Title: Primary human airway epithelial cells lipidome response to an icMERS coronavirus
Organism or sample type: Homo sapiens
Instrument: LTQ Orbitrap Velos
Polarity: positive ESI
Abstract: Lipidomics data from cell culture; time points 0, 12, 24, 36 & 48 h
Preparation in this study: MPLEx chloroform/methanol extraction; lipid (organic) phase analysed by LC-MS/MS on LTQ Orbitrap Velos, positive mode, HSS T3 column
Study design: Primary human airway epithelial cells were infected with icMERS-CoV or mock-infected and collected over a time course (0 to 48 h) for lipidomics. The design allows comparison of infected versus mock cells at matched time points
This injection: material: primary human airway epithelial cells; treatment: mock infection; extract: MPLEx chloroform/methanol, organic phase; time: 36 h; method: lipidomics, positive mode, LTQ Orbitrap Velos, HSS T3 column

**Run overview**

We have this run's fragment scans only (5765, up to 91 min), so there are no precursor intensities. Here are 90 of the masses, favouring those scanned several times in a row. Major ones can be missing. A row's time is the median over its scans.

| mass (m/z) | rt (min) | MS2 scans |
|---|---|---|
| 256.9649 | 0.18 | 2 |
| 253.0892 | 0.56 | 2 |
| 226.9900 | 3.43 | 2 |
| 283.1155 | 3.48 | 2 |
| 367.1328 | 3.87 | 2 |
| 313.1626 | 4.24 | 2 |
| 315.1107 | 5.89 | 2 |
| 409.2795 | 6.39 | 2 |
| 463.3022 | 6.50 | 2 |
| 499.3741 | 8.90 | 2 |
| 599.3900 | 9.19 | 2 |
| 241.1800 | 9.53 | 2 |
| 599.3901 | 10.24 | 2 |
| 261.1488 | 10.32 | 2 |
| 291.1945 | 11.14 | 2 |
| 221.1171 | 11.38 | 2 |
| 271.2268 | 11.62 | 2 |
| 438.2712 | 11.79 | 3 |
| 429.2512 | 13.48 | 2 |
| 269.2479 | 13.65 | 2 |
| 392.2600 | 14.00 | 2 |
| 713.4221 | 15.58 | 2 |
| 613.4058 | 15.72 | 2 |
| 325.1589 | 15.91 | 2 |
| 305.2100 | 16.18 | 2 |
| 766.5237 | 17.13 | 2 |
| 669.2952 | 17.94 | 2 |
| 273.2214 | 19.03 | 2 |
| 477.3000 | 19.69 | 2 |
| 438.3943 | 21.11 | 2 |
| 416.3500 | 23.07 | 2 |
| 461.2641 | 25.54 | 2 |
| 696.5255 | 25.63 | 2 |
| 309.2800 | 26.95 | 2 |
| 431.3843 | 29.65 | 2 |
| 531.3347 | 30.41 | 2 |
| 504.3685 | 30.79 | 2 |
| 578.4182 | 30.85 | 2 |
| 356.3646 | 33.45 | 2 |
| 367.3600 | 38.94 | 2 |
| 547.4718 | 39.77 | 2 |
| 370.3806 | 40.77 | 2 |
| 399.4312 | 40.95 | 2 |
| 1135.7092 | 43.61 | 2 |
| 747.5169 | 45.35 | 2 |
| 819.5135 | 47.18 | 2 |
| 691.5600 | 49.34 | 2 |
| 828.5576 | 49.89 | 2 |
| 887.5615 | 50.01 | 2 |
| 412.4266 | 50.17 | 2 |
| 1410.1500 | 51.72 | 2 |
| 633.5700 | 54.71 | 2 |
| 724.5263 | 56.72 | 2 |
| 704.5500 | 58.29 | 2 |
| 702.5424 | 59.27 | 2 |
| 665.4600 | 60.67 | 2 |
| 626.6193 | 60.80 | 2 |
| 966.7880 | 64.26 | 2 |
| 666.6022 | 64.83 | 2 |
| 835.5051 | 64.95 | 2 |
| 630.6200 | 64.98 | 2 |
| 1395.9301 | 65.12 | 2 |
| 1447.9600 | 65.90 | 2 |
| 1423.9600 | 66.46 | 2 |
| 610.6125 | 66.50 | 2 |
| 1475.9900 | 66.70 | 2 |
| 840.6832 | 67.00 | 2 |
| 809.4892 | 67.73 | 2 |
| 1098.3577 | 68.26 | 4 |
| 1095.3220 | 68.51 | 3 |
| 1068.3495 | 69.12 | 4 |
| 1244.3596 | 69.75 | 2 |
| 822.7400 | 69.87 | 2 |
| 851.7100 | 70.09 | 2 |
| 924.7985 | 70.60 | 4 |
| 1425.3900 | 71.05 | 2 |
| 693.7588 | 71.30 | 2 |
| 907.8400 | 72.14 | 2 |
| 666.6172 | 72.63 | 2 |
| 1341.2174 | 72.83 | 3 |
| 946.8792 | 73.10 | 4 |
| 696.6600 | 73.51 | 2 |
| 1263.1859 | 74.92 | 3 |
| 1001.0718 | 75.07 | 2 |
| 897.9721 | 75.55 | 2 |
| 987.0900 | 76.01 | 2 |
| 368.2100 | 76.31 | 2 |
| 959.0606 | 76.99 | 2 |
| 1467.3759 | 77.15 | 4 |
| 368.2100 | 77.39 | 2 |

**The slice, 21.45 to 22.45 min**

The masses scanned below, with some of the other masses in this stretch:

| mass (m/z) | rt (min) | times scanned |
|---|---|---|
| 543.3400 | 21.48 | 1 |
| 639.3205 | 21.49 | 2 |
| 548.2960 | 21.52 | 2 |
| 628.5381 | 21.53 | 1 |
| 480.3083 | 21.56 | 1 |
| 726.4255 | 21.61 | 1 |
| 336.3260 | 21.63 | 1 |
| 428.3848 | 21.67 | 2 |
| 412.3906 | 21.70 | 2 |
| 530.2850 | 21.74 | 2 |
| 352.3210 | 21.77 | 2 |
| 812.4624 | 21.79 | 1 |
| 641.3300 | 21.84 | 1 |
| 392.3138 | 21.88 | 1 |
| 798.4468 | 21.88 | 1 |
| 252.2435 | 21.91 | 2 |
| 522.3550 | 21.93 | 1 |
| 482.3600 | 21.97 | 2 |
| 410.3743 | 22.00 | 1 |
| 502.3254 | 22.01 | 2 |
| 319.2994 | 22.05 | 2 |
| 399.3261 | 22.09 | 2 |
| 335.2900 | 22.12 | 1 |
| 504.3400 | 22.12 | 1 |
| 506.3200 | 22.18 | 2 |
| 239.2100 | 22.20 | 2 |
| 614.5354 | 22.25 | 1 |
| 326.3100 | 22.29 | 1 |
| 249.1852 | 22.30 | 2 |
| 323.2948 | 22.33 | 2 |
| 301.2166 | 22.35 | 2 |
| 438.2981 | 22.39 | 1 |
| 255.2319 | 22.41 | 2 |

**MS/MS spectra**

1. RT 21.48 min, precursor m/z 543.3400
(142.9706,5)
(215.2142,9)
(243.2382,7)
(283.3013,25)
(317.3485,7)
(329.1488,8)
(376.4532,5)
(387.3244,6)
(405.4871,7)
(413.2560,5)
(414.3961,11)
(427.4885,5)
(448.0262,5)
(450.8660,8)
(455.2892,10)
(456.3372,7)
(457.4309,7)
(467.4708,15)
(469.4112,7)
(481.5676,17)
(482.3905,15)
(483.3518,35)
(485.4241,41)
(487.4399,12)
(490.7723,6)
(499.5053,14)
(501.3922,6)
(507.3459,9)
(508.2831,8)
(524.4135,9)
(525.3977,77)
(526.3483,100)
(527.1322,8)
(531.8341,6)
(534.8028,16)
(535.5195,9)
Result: The ion is C24H52N2O9P+. This ion alone may not settle the call.

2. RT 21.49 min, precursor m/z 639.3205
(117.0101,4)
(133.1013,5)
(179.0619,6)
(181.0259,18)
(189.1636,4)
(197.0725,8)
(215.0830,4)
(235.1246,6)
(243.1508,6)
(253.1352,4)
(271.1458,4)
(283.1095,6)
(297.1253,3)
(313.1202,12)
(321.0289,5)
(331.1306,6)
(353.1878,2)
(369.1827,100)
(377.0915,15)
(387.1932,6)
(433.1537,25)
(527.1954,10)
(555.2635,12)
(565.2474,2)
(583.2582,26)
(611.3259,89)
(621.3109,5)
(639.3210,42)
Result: Precursor loses CO to 611.3259, C4H8 to 583.2582. Fragments with one fitting formula: 133.1013 C10H13+.

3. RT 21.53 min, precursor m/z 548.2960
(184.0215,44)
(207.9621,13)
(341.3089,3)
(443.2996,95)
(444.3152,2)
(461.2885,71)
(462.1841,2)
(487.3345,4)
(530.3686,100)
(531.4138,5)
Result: The ion is C24H48NNaO9P+. This scan alone may not settle the call.

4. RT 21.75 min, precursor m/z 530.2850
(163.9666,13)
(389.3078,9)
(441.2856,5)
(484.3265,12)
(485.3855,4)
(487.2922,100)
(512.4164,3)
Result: The ion is C24H46NNaO8P+. This scan alone may not settle the call. Some main peaks are unassigned, so the spectrum may be mixed.

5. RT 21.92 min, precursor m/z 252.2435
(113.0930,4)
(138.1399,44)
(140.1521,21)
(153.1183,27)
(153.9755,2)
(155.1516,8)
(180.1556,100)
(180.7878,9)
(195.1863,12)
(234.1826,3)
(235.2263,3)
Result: The ion is C15H30N3+. This scan alone may not settle the call. Some main peaks are unassigned, so the spectrum may be mixed.

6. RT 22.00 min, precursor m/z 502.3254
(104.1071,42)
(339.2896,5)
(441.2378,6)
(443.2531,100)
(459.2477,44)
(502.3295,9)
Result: Probably LPC O-16:1, C24H50NO6P, as [M+Na]+. Estimated probability 0.83.
Annotated peaks:
104.1071 C5H14NO+
443.2531 C21H41NaO6P+ (loss of C3H9N)
502.3295 C24H50NNaO6P+ precursor

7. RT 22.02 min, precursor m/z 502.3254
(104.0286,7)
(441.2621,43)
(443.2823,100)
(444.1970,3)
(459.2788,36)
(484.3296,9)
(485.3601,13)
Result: The ion is C24H50NNaO6P+. This scan alone may not settle the call. Some main peaks are unassigned, so the spectrum may be mixed.

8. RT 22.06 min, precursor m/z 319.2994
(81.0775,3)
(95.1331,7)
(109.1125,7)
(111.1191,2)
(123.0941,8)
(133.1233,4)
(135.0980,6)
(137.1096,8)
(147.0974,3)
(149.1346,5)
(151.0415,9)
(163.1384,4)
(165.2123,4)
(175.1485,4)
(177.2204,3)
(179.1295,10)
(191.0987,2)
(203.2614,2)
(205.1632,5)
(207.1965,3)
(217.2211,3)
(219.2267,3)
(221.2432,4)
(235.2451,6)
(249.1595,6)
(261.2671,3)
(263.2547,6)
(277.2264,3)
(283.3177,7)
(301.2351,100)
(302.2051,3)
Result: The ion is C22H39O+. This scan alone may not settle the call. Some main peaks are unassigned, so the spectrum may be mixed.

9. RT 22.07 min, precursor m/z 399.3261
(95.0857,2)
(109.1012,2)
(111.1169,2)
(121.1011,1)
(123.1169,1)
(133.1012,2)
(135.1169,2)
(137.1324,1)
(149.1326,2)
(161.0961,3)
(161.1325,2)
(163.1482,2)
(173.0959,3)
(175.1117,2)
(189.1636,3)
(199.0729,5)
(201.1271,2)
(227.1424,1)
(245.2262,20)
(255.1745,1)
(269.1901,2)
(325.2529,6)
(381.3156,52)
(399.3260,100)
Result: The ion is C27H43O2+. Estimated probability 1.00.
Candidates, with the chance of each:
0.29 CC(CCCC(C)(C)O)C1CCC2C3CC=C4CC(=O)C=CC4(C)C3CCC12C as [M+H]+
0.11 CC(C)C(O)CCC(C)C1CCC2C3C=CC4=CC(=O)CCC4(C)C3CCC12C as [M+H]+
0.06 9,10-seco-5,7,10(19),22-cholestatetraene-1,3-diol, C=C1C(=CC=C2CCCC3(C)C2CCC3C(C)C=CCC(C)C)CC(O)CC1O as [M+H]+
0.03 C=C(C)CCCC(C)C1CCC2C3C(O)CC4=CC(=O)CCC4(C)C3CCC12C as [M+H]+
0.03 7alpha,24-dihydroxycholest-4-en-3-one, CC(C)C(O)CCC(C)C1CCC2C3C(O)CC4=CC(=O)CCC4(C)C3CCC12C as [M+H-H2O]+
0.48 something else
Annotated peaks:
109.1012 C8H13+
135.1169 C10H15+
149.1326 C11H17+
161.0961 C11H13O+
173.0959 C12H13O+
189.1636 C14H21+
245.2262 C18H29+
325.2529 C23H33O+ (loss of C4H10O)
381.3156 C27H41O+ (loss of H2O)
399.3260 C27H43O2+ precursor

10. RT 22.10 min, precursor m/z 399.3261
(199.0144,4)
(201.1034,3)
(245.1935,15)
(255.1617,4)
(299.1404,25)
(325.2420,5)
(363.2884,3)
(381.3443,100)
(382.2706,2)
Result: The ion is C27H43O2+. This scan alone may not settle the call. Some main peaks are unassigned, so the spectrum may be mixed.

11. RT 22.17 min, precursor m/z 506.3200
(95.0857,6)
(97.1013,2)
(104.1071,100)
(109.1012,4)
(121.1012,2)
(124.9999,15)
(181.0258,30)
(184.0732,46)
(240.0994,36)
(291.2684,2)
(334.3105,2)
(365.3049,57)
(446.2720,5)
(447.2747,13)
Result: The ion is C25H49NO7P+. Estimated probability 1.00.
Annotated peaks:
95.0857 C7H11+
104.1071 C5H14NO+
124.9999 C2H6O4P+
181.0258 C5H10O5P+
184.0732 C5H15NO4P+
240.0994 C8H19NO5P+
365.3049 C23H41O3+

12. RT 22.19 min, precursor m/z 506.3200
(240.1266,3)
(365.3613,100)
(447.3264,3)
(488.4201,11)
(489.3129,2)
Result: The ion is C25H49NO7P+. This scan alone may not settle the call.

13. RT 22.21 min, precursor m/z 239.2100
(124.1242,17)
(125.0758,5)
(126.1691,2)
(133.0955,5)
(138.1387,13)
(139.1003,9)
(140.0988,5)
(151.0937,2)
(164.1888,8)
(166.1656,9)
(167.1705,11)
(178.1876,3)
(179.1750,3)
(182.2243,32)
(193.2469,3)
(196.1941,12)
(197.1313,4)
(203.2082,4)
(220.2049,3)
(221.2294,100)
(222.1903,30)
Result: The ion is C14H27N2O+. This scan alone may not settle the call. Some main peaks are unassigned, so the spectrum may be mixed.

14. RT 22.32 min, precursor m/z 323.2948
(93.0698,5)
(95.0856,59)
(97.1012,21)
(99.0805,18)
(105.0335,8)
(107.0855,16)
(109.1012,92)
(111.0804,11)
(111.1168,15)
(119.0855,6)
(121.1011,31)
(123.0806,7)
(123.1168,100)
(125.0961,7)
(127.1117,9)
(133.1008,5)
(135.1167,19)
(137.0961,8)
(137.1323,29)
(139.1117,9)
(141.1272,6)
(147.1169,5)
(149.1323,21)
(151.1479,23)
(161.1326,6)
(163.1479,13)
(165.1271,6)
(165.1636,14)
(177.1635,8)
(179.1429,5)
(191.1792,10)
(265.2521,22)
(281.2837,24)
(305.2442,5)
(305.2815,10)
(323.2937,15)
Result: The ion is C21H39O2+. Estimated probability 1.00.
Annotated peaks:
93.0698 C7H9+
95.0856 C7H11+
97.1012 C7H13+
99.0805 C6H11O+
107.0855 C8H11+
109.1012 C8H13+
111.0804 C7H11O+
111.1168 C8H15+
119.0855 C9H11+
121.1011 C9H13+
123.0806 C8H11O+
123.1168 C9H15+
125.0961 C8H13O+
127.1117 C8H15O+
133.1008 C10H13+
135.1167 C10H15+
137.0961 C9H13O+
137.1323 C10H17+
139.1117 C9H15O+
141.1272 C9H17O+
147.1169 C11H15+
149.1323 C11H17+
151.1479 C11H19+
161.1326 C12H17+
163.1479 C12H19+
165.1271 C11H17O+
165.1636 C12H21+
177.1635 C13H21+
179.1429 C12H19O+
191.1792 C14H23+
265.2521 C18H33O+ (loss of C3H6O)
281.2837 C19H37O+ (loss of C2H2O)
323.2937 C21H39O2+ precursor

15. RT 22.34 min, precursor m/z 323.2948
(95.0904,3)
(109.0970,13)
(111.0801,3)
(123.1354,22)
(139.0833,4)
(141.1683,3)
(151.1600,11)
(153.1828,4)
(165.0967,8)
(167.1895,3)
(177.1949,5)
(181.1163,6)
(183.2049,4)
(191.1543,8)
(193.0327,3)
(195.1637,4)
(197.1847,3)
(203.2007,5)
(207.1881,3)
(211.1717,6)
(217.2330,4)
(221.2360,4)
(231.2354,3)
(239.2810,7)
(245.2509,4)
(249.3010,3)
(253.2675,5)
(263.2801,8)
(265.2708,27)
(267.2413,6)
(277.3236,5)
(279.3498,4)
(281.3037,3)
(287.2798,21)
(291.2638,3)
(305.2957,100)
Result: The ion is C21H39O2+. This scan alone may not settle the call. Some main peaks are unassigned, so the spectrum may be mixed.

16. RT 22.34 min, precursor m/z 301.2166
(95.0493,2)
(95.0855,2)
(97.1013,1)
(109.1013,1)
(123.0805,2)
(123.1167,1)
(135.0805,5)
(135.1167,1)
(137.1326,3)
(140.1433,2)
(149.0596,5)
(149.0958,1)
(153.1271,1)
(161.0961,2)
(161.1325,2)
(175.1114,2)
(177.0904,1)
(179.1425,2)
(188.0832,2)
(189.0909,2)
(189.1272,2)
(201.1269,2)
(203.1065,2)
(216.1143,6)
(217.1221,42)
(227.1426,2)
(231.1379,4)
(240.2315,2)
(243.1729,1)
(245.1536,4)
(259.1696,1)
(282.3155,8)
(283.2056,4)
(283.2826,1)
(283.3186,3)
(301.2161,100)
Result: Ion C20H29O2+, likely [M+H]+ of C20H28O2; structure open. Estimated probability 0.93.
Annotated peaks:
95.0493 C6H7O+
123.0805 C8H11O+
135.0805 C9H11O+
137.1326 C10H17+
149.0596 C9H9O2+
161.0961 C11H13O+
175.1114 C12H15O+
179.1425 C12H19O+
189.0909 C12H13O2+
189.1272 C13H17O+
201.1269 C14H17O+
216.1143 C14H16O2+•
217.1221 C14H17O2+ (loss of C6H12)
227.1426 C16H19O+ (loss of C4H10O)
231.1379 C15H19O2+ (loss of C5H10)
245.1536 C16H21O2+ (loss of C4H8)
283.2056 C20H27O+ (loss of H2O)
301.2161 C20H29O2+ precursor

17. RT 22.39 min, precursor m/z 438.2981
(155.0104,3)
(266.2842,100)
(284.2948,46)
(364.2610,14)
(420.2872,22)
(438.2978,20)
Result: C21H44NO6P, seen as [M+H]+: LPE O-16:1. Double-bond position and branching are not determined.
Annotated peaks:
155.0104 C3H8O5P+
266.2842 C18H36N+
284.2948 C18H38NO+
364.2610 C18H39NO4P+ (loss of C3H6O2)
420.2872 C21H43NO5P+ (loss of H2O)
438.2978 C21H45NO6P+ precursor

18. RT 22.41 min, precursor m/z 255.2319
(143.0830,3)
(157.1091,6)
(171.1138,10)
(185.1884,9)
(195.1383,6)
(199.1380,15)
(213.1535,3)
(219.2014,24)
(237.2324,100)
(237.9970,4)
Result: Tentative composition C16H31O2+. This scan alone may not settle the call. Some main peaks are unassigned, so the spectrum may be mixed.

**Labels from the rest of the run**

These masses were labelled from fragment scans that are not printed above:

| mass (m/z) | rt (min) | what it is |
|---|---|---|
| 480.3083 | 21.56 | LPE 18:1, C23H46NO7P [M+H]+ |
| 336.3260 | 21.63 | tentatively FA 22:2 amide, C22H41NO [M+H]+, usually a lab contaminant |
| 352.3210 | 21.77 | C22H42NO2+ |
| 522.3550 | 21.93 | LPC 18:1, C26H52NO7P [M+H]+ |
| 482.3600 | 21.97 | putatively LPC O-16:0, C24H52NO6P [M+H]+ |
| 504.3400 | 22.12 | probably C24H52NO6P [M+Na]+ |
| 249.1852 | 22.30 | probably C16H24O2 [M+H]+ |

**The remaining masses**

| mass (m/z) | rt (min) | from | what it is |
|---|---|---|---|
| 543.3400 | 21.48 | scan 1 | probably C24H52N2O9P+ |
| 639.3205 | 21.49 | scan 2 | no label |
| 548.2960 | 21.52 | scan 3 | probably C24H48NNaO9P+ |
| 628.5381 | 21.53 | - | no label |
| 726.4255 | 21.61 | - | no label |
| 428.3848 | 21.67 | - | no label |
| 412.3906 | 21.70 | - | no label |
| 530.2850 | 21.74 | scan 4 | probably C24H46NNaO8P+ (the spectrum may be mixed) |
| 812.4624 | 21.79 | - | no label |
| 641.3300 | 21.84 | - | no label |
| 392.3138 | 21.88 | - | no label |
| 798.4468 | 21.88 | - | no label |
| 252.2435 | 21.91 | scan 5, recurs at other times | probably C15H30N3+ (the spectrum may be mixed) (perhaps background, or a peak's tail) |
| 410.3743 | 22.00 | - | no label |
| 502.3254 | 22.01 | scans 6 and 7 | likely LPC O-16:1, C24H50NO6P [M+Na]+ |
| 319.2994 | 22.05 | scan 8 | probably C22H39O+ (the spectrum may be mixed) |
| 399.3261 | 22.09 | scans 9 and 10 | C27H43O2+ |
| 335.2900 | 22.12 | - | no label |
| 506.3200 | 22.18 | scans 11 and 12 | C25H49NO7P+ |
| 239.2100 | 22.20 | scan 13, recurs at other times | probably C14H27N2O+ (the spectrum may be mixed) (perhaps background, or a peak's tail) |
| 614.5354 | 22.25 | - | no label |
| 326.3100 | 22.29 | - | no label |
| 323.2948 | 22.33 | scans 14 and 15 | C21H39O2+ |
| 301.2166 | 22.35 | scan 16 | probably C20H28O2 [M+H]+ |
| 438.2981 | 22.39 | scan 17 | putatively LPE O-16:1, C21H44NO6P [M+H]+ |
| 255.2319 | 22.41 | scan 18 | tentatively C16H31O2+ (the spectrum may be mixed) |